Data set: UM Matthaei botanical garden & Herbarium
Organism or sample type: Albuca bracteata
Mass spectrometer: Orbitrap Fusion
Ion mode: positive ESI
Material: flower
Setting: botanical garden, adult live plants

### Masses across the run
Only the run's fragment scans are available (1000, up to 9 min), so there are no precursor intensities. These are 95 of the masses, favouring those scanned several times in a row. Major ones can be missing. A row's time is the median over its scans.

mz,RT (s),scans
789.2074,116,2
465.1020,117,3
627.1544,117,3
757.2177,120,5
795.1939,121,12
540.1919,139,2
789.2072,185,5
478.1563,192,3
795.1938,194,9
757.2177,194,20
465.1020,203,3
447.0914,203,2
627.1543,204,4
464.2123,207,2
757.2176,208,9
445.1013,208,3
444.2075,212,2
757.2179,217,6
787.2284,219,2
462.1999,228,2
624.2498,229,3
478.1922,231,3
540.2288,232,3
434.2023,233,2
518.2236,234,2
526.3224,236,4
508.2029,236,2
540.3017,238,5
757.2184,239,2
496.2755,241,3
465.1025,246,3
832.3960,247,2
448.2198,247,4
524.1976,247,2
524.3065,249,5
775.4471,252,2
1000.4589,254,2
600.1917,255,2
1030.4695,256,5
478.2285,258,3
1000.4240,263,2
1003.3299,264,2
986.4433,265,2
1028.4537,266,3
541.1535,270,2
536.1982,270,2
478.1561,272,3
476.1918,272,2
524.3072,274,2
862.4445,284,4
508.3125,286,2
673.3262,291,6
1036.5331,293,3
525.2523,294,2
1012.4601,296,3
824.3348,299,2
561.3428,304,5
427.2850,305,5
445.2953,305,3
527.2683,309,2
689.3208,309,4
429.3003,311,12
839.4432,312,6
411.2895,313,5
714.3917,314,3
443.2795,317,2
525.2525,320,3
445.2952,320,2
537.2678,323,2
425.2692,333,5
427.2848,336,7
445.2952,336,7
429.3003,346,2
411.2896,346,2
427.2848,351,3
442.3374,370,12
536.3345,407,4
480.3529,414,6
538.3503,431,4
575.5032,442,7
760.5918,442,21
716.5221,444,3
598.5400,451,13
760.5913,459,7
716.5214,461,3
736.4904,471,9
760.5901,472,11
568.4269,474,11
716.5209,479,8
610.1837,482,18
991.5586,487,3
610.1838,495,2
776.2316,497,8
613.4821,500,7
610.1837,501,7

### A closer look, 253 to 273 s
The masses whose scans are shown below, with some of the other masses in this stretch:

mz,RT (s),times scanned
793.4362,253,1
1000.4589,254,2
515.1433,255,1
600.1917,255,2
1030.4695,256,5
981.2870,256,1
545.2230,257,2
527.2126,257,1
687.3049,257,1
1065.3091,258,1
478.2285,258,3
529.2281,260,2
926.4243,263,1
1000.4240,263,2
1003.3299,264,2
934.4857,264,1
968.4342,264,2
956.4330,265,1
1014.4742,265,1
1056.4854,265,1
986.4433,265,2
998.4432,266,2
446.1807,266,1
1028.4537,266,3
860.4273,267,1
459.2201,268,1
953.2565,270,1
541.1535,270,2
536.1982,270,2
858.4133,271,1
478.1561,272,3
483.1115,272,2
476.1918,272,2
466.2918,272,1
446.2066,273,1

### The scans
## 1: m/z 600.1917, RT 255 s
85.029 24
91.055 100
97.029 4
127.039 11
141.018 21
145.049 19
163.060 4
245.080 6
C26H34NO15+; most likely C26H30O15 as [M+NH4]+. No structure assigned. (p = 0.95).
Annotated peaks: 85.029: C4H5O2+; 91.055: C7H7+; 97.029: C5H5O2+; 127.039: C6H7O3+; 141.018: C6H5O4+; 145.049: C6H9O4+; 163.060: C6H11O5+; 245.080: C14H13O4+

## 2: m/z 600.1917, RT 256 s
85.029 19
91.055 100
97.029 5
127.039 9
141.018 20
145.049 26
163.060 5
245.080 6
C26H34NO15+; most likely C26H30O15 as [M+NH4]+. No structure assigned. (p = 0.95).
Annotated peaks: 85.029: C4H5O2+; 91.055: C7H7+; 97.029: C5H5O2+; 127.039: C6H7O3+; 141.018: C6H5O4+; 145.049: C6H9O4+; 163.060: C6H11O5+; 245.080: C14H13O4+

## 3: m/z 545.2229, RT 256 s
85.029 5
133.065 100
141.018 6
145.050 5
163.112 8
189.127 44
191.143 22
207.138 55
Ion formula probably C25H37O13+. (p = 0.58).
Annotated peaks: 85.029: C4H5O2+; 133.065: C9H9O+; 141.018: C6H5O4+; 145.050: C6H9O4+; 163.112: C11H15O+; 189.127: C13H17O+; 191.143: C13H19O+; 207.138: C13H19O2+

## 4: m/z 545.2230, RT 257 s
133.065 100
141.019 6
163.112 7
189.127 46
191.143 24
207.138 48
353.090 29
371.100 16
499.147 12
Ion formula probably C25H37O13+. (p = 0.58).
Annotated peaks: 133.065: C9H9O+; 141.019: C6H5O4+; 163.112: C11H15O+; 189.127: C13H17O+; 191.143: C13H19O+; 207.138: C13H19O2+

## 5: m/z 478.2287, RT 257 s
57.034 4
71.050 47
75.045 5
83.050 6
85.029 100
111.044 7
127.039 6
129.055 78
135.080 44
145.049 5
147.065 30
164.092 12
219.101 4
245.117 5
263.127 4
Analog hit: 2-Phenylethyl D-rutinoside | CC1OC(OCC2OC(OCCc3ccccc3)C(O)C(O)C2O)C(O)C(O)C1O | [M+NH4]+ | delta +30.0106 | +CH2O. Likely C21H32O11, observed as [M+NH4]+. Treat the relationship as a lead only.
Annotated peaks: 57.034: C3H5O+; 71.050: C4H7O+; 75.045: C3H7O2+; 83.050: C5H7O+; 85.029: C4H5O2+; 111.044: C6H7O2+; 127.039: C6H7O3+; 129.055: C6H9O3+; 135.080: C9H11O+; 145.049: C6H9O4+; 147.065: C6H11O4+; 164.092: C6H14NO4+; 245.117: C15H17O3+

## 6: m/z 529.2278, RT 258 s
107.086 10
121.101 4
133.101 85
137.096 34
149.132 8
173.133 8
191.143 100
The ion is C25H37O12+. (p = 0.96).
Annotated peaks: 107.086: C8H11+; 121.101: C9H13+; 133.101: C10H13+; 137.096: C9H13O+; 149.132: C11H17+; 173.133: C13H17+; 191.143: C13H19O+
Possible structures for C25H38O13 [M+H-H2O]+ (probability): CC1=CC(=O)CC(C)(C)C1C=CC(C)OC1OC(CO)C(OC2OC(C(=O)O)C(O)C(O)C2O)C(O)C1O, p=0.18; CC1=CC(=O)CC(C)(C)C1C=CC(C)OC1OC(CO)C(O)C(O)C1OC1OC(C(=O)O)C(O)C(O)C1O, p=0.04; not listed, p=0.78

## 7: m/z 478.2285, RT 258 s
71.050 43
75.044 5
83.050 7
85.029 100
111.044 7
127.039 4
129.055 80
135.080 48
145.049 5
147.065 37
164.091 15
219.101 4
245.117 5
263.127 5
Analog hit: 2-Phenylethyl D-rutinoside | CC1OC(OCC2OC(OCCc3ccccc3)C(O)C(O)C2O)C(O)C(O)C1O | [M+NH4]+ | delta +30.0106 | +CH2O. Likely C21H32O11, observed as [M+NH4]+. The link is tentative.
Annotated peaks: 71.050: C4H7O+; 75.044: C3H7O2+; 83.050: C5H7O+; 85.029: C4H5O2+; 111.044: C6H7O2+; 127.039: C6H7O3+; 129.055: C6H9O3+; 135.080: C9H11O+; 145.049: C6H9O4+; 147.065: C6H11O4+; 164.091: C6H14NO4+; 245.117: C15H17O3+

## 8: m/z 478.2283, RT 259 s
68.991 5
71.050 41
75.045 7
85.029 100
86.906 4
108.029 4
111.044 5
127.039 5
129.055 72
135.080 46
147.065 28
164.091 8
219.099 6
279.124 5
C21H36NO11+; most likely C21H32O11 as [M+NH4]+. No structure assigned. (p = 0.99). Likely class: Organooxygen compounds.
Annotated peaks: 71.050: C4H7O+; 75.045: C3H7O2+; 85.029: C4H5O2+; 111.044: C6H7O2+; 127.039: C6H7O3+; 129.055: C6H9O3+; 135.080: C9H11O+; 147.065: C6H11O4+; 164.091: C6H14NO4+

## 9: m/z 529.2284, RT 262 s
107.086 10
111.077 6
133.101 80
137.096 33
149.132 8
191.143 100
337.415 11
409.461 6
The ion is C25H37O12+. (p = 0.96).
Annotated peaks: 107.086: C8H11+; 133.101: C10H13+; 137.096: C9H13O+; 149.132: C11H17+; 191.143: C13H19O+
Possible structures for C25H38O13 [M+H-H2O]+ (probability): CC1=CC(=O)CC(C)(C)C1C=CC(C)OC1OC(CO)C(OC2OC(C(=O)O)C(O)C(O)C2O)C(O)C1O, p=0.18; CC1=CC(=O)CC(C)(C)C1C=CC(C)OC1OC(CO)C(O)C(O)C1OC1OC(C(=O)O)C(O)C(O)C1O, p=0.04; not listed, p=0.78

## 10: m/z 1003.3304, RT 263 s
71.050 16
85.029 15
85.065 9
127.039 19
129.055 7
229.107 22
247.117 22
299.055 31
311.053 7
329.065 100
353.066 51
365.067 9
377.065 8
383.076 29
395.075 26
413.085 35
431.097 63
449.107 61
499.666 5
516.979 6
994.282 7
C44H59O26+; most likely C44H58O26 as [M+H]+. No structure assigned. (p = 0.76).
Annotated peaks: 71.050: C4H7O+; 85.029: C4H5O2+; 85.065: C5H9O+; 127.039: C6H7O3+; 129.055: C6H9O3+; 229.107: C11H17O5+; 247.117: C11H19O6+; 299.055: C16H11O6+; 329.065: C17H13O7+; 353.066: C19H13O7+; 365.067: C20H13O7+; 377.065: C21H13O7+; 383.076: C20H15O8+; 395.075: C21H15O8+; 431.097: C21H19O10+; 449.107: C21H21O11+

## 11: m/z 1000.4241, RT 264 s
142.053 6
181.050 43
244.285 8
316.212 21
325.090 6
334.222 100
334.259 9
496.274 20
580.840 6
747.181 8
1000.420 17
Ion formula probably C56H62N3O14+. Another ion of the same compound would help confirm this. (p = 0.72).
Annotated peaks: 181.050: C9H9O4+; 316.212: C16H30NO5+; 325.090: C10H17N2O10+; 334.222: C16H32NO6+; 334.259: C17H36NO5+; 747.181: C40H31N2O13+; 1000.420: precursor

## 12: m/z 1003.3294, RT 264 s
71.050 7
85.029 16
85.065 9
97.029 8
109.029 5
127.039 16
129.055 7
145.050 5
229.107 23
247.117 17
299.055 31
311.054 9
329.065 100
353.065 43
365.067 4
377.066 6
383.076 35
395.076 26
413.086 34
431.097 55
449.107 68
The ion is C44H59O26+. (p = 0.93). Likely class: Flavonoids.
Annotated peaks: 71.050: C4H7O+; 85.029: C4H5O2+; 85.065: C5H9O+; 97.029: C5H5O2+; 109.029: C6H5O2+; 127.039: C6H7O3+; 129.055: C6H9O3+; 145.050: C6H9O4+; 229.107: C11H17O5+; 247.117: C11H19O6+; 299.055: C16H11O6+; 311.054: C17H11O6+; 329.065: C17H13O7+; 353.065: C19H13O7+; 365.067: C20H13O7+; 377.066: C21H13O7+; 383.076: C20H15O8+; 395.076: C21H15O8+; 413.086: C21H17O9+; 431.097: C21H19O10+; 449.107: C21H21O11+

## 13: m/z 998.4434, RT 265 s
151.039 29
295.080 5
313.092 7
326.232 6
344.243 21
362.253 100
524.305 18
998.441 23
Ion formula probably C44H72NO24+. Another ion of the same compound would help confirm this. (p = 0.52).
Annotated peaks: 151.039: C8H7O3+; 295.080: C14H15O7+; 313.092: C14H17O8+; 326.232: C18H32NO4+; 344.243: C18H34NO5+; 362.253: C18H36NO6+; 998.441: precursor

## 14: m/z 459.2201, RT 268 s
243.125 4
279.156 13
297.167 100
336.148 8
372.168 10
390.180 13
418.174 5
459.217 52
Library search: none. Formula: undetermined. Losses from the precursor: C6H10O5 to 297.167, C6H12O6 to 279.156.

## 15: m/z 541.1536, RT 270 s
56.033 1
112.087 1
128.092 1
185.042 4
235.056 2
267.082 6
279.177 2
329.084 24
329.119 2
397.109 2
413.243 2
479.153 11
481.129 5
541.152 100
Tentatively COC(=O)c1cc(OC)c(OC2OC(COC(=O)CC(C)(O)CC(=O)O)C(O)C(O)C2O)c(OC)c1 or a related isomer (C22H30O14, [M+Na]+). Another ion of the same compound would help confirm this. (p = 0.52).
Annotated peaks: 185.042: C6H10NaO5+; 329.084: C12H18NaO9+; 397.109: C16H22NaO10+ (loss of C6H8O4); 479.153: C21H28NaO11+ (loss of CH2O3); 541.152: precursor

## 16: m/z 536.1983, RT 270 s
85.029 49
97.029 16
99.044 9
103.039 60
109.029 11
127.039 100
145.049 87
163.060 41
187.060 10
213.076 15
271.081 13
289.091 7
Elutes with scan 15, and together they fit one molecule, C22H30O14, as [M+Na]+ there and [M+NH4]+ here. Tentatively COC(=O)c1cc(OC)c(OC2OC(COC(=O)CC(C)(O)CC(=O)O)C(O)C(O)C2O)c(OC)c1 or a related isomer (C22H30O14, [M+NH4]+). (p = 0.52).
Annotated peaks: 85.029: C4H5O2+; 97.029: C5H5O2+; 99.044: C5H7O2+; 103.039: C4H7O3+; 109.029: C6H5O2+; 127.039: C6H7O3+; 145.049: C6H9O4+; 163.060: C6H11O5+; 187.060: C8H11O5+; 213.076: C10H13O5+; 271.081: C12H15O7+; 289.091: C12H17O8+
Possible structures for C22H30O14 [M+NH4]+ (probability): COC(=O)c1cc(OC)c(OC2OC(COC(=O)CC(C)(O)CC(=O)O)C(O)C(O)C2O)c(OC)c1, p=0.39; not listed, p=0.61

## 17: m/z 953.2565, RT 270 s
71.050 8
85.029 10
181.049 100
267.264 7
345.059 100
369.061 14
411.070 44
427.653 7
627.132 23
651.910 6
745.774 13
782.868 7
Ion formula probably C42H49O25+. (p = 0.67).
Annotated peaks: 71.050: C4H7O+; 85.029: C4H5O2+; 181.049: C9H9O4+; 345.059: C17H13O8+; 369.061: C19H13O8+; 411.070: C21H15O9+; 627.132: C30H27O15+

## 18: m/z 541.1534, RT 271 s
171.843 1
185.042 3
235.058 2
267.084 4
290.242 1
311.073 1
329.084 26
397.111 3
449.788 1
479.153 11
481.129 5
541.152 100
C22H30NaO14+; most likely C22H30O14 as [M+Na]+. No structure assigned. (p = 0.97).
Annotated peaks: 185.042: C6H10NaO5+; 235.058: C10H12NaO5+; 267.084: C11H16NaO6+; 311.073: C12H16NaO8+; 329.084: C12H18NaO9+; 479.153: C21H28NaO11+ (loss of CH2O3); 541.152: precursor
Possible structures for C22H30O14 [M+Na]+ (probability): COC(=O)c1cc(OC)c(OC2OC(COC(=O)CC(C)(O)CC(=O)O)C(O)C(O)C2O)c(OC)c1, p=0.49; not listed, p=0.51

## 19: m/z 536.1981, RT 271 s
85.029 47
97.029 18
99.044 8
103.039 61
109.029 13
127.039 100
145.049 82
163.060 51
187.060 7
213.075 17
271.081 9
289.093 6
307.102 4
Elutes with scan 15, and the two masses fit one molecule, C22H30O14, as [M+Na]+ there and [M+NH4]+ here. Tentatively COC(=O)c1cc(OC)c(OC2OC(COC(=O)CC(C)(O)CC(=O)O)C(O)C(O)C2O)c(OC)c1 or a related isomer (C22H30O14, [M+NH4]+). (p = 0.52).
Annotated peaks: 85.029: C4H5O2+; 97.029: C5H5O2+; 99.044: C5H7O2+; 103.039: C4H7O3+; 109.029: C6H5O2+; 127.039: C6H7O3+; 145.049: C6H9O4+; 163.060: C6H11O5+; 187.060: C8H11O5+; 213.075: C10H13O5+; 271.081: C12H15O7+; 289.093: C12H17O8+; 307.102: C12H19O9+
Possible structures for C22H30O14 [M+NH4]+ (probability): COC(=O)c1cc(OC)c(OC2OC(COC(=O)CC(C)(O)CC(=O)O)C(O)C(O)C2O)c(OC)c1, p=0.39; not listed, p=0.61

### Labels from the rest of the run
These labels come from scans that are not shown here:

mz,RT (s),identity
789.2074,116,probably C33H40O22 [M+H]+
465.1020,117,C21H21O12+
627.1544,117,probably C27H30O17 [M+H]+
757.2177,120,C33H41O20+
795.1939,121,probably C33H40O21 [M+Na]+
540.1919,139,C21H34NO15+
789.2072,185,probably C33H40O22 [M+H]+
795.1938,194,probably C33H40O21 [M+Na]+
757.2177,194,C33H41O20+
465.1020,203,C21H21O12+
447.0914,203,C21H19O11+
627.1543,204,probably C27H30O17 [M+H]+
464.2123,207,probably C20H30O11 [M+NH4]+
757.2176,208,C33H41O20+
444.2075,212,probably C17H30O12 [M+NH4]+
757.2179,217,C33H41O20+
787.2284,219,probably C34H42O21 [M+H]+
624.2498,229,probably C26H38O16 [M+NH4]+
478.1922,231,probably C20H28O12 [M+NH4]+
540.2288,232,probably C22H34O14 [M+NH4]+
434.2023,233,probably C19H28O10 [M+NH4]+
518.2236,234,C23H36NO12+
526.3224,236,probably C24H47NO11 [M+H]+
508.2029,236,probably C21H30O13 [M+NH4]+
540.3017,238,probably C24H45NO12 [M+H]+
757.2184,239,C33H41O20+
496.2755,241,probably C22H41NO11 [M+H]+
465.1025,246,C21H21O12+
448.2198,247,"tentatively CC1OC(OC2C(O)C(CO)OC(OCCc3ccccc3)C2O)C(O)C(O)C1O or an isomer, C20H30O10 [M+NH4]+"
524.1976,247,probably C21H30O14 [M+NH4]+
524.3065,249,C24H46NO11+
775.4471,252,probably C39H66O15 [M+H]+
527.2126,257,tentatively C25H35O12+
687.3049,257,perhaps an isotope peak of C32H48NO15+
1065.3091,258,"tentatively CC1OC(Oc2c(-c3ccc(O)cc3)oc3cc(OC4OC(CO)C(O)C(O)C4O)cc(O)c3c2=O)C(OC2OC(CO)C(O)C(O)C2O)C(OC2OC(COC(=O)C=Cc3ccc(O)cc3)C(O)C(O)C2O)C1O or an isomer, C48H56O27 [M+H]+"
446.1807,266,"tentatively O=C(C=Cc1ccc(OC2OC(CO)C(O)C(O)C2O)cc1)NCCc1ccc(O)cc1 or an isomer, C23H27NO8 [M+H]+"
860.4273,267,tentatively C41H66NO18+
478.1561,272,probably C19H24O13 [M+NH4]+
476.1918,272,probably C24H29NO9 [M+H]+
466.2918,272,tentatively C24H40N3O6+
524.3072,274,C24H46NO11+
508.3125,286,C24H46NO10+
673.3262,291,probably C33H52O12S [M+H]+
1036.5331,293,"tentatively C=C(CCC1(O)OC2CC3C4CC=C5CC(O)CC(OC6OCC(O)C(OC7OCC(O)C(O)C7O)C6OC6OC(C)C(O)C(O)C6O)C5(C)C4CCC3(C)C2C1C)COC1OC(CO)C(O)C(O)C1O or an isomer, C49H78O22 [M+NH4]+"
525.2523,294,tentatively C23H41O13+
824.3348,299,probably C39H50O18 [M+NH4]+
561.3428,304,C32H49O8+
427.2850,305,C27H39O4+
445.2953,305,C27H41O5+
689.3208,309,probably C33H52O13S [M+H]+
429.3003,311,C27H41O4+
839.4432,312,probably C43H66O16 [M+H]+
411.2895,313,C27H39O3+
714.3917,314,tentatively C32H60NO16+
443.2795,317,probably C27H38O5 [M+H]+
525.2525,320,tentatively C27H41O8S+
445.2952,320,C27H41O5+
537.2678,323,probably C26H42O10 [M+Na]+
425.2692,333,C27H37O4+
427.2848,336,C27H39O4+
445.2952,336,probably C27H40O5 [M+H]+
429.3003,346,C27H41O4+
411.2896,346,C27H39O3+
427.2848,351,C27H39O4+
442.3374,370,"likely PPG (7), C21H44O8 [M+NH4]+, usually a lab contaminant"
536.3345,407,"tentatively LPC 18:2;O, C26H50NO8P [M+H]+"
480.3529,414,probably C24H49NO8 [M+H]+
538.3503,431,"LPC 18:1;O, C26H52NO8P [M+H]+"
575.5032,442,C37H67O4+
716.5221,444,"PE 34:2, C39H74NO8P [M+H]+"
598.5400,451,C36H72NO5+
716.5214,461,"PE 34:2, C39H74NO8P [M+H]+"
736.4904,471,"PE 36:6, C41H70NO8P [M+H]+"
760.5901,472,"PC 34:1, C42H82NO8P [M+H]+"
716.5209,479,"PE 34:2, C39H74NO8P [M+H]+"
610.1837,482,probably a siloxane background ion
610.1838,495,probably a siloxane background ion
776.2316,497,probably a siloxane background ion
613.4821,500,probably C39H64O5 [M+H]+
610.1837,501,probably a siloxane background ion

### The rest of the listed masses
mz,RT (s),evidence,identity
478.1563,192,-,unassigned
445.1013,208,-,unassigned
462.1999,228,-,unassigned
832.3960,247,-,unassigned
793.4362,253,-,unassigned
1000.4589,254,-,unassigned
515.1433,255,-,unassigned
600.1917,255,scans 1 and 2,probably C26H30O15 [M+NH4]+
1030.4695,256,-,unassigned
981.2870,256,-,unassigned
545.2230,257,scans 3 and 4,tentatively C25H37O13+
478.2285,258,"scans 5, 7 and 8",probably C21H32O11 [M+NH4]+
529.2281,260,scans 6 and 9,C25H37O12+
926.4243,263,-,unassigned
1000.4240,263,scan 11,tentatively C56H62N3O14+
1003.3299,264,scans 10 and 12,probably C44H58O26 [M+H]+
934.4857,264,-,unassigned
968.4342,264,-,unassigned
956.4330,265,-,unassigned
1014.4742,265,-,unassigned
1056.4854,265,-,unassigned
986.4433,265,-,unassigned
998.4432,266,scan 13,tentatively C44H72NO24+
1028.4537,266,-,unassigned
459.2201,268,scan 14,unassigned
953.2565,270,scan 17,tentatively C42H49O25+
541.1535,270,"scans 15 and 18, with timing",probably [M+Na]+ of the molecule that gives 536.1982 (C22H30O14)
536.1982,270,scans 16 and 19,"tentatively COC(=O)c1cc(OC)c(OC2OC(COC(=O)CC(C)(O)CC(=O)O)C(O)C(O)C2O)c(OC)c1 or an isomer, C22H30O14 [M+NH4]+"
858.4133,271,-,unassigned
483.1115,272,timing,probably [M+Na]+ of the molecule that gives 478.1561 (C19H24O13)
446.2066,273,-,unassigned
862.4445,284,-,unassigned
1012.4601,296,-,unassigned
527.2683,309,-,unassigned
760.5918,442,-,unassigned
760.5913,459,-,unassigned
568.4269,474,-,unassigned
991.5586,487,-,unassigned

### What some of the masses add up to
- At 270 s, 2 masses probably come from one molecule, tentatively COC(=O)c1cc(OC)c(OC2OC(COC(=O)CC(C)(O)CC(=O)O)C(O)C(O)C2O)c(OC)c1 or an isomer (C22H30O14): 536.1982 [M+NH4]+ and 541.1535 [M+Na]+.
- At 272 s, 2 masses probably come from one molecule, C19H24O13: 478.1561 [M+NH4]+ and 483.1115 [M+Na]+.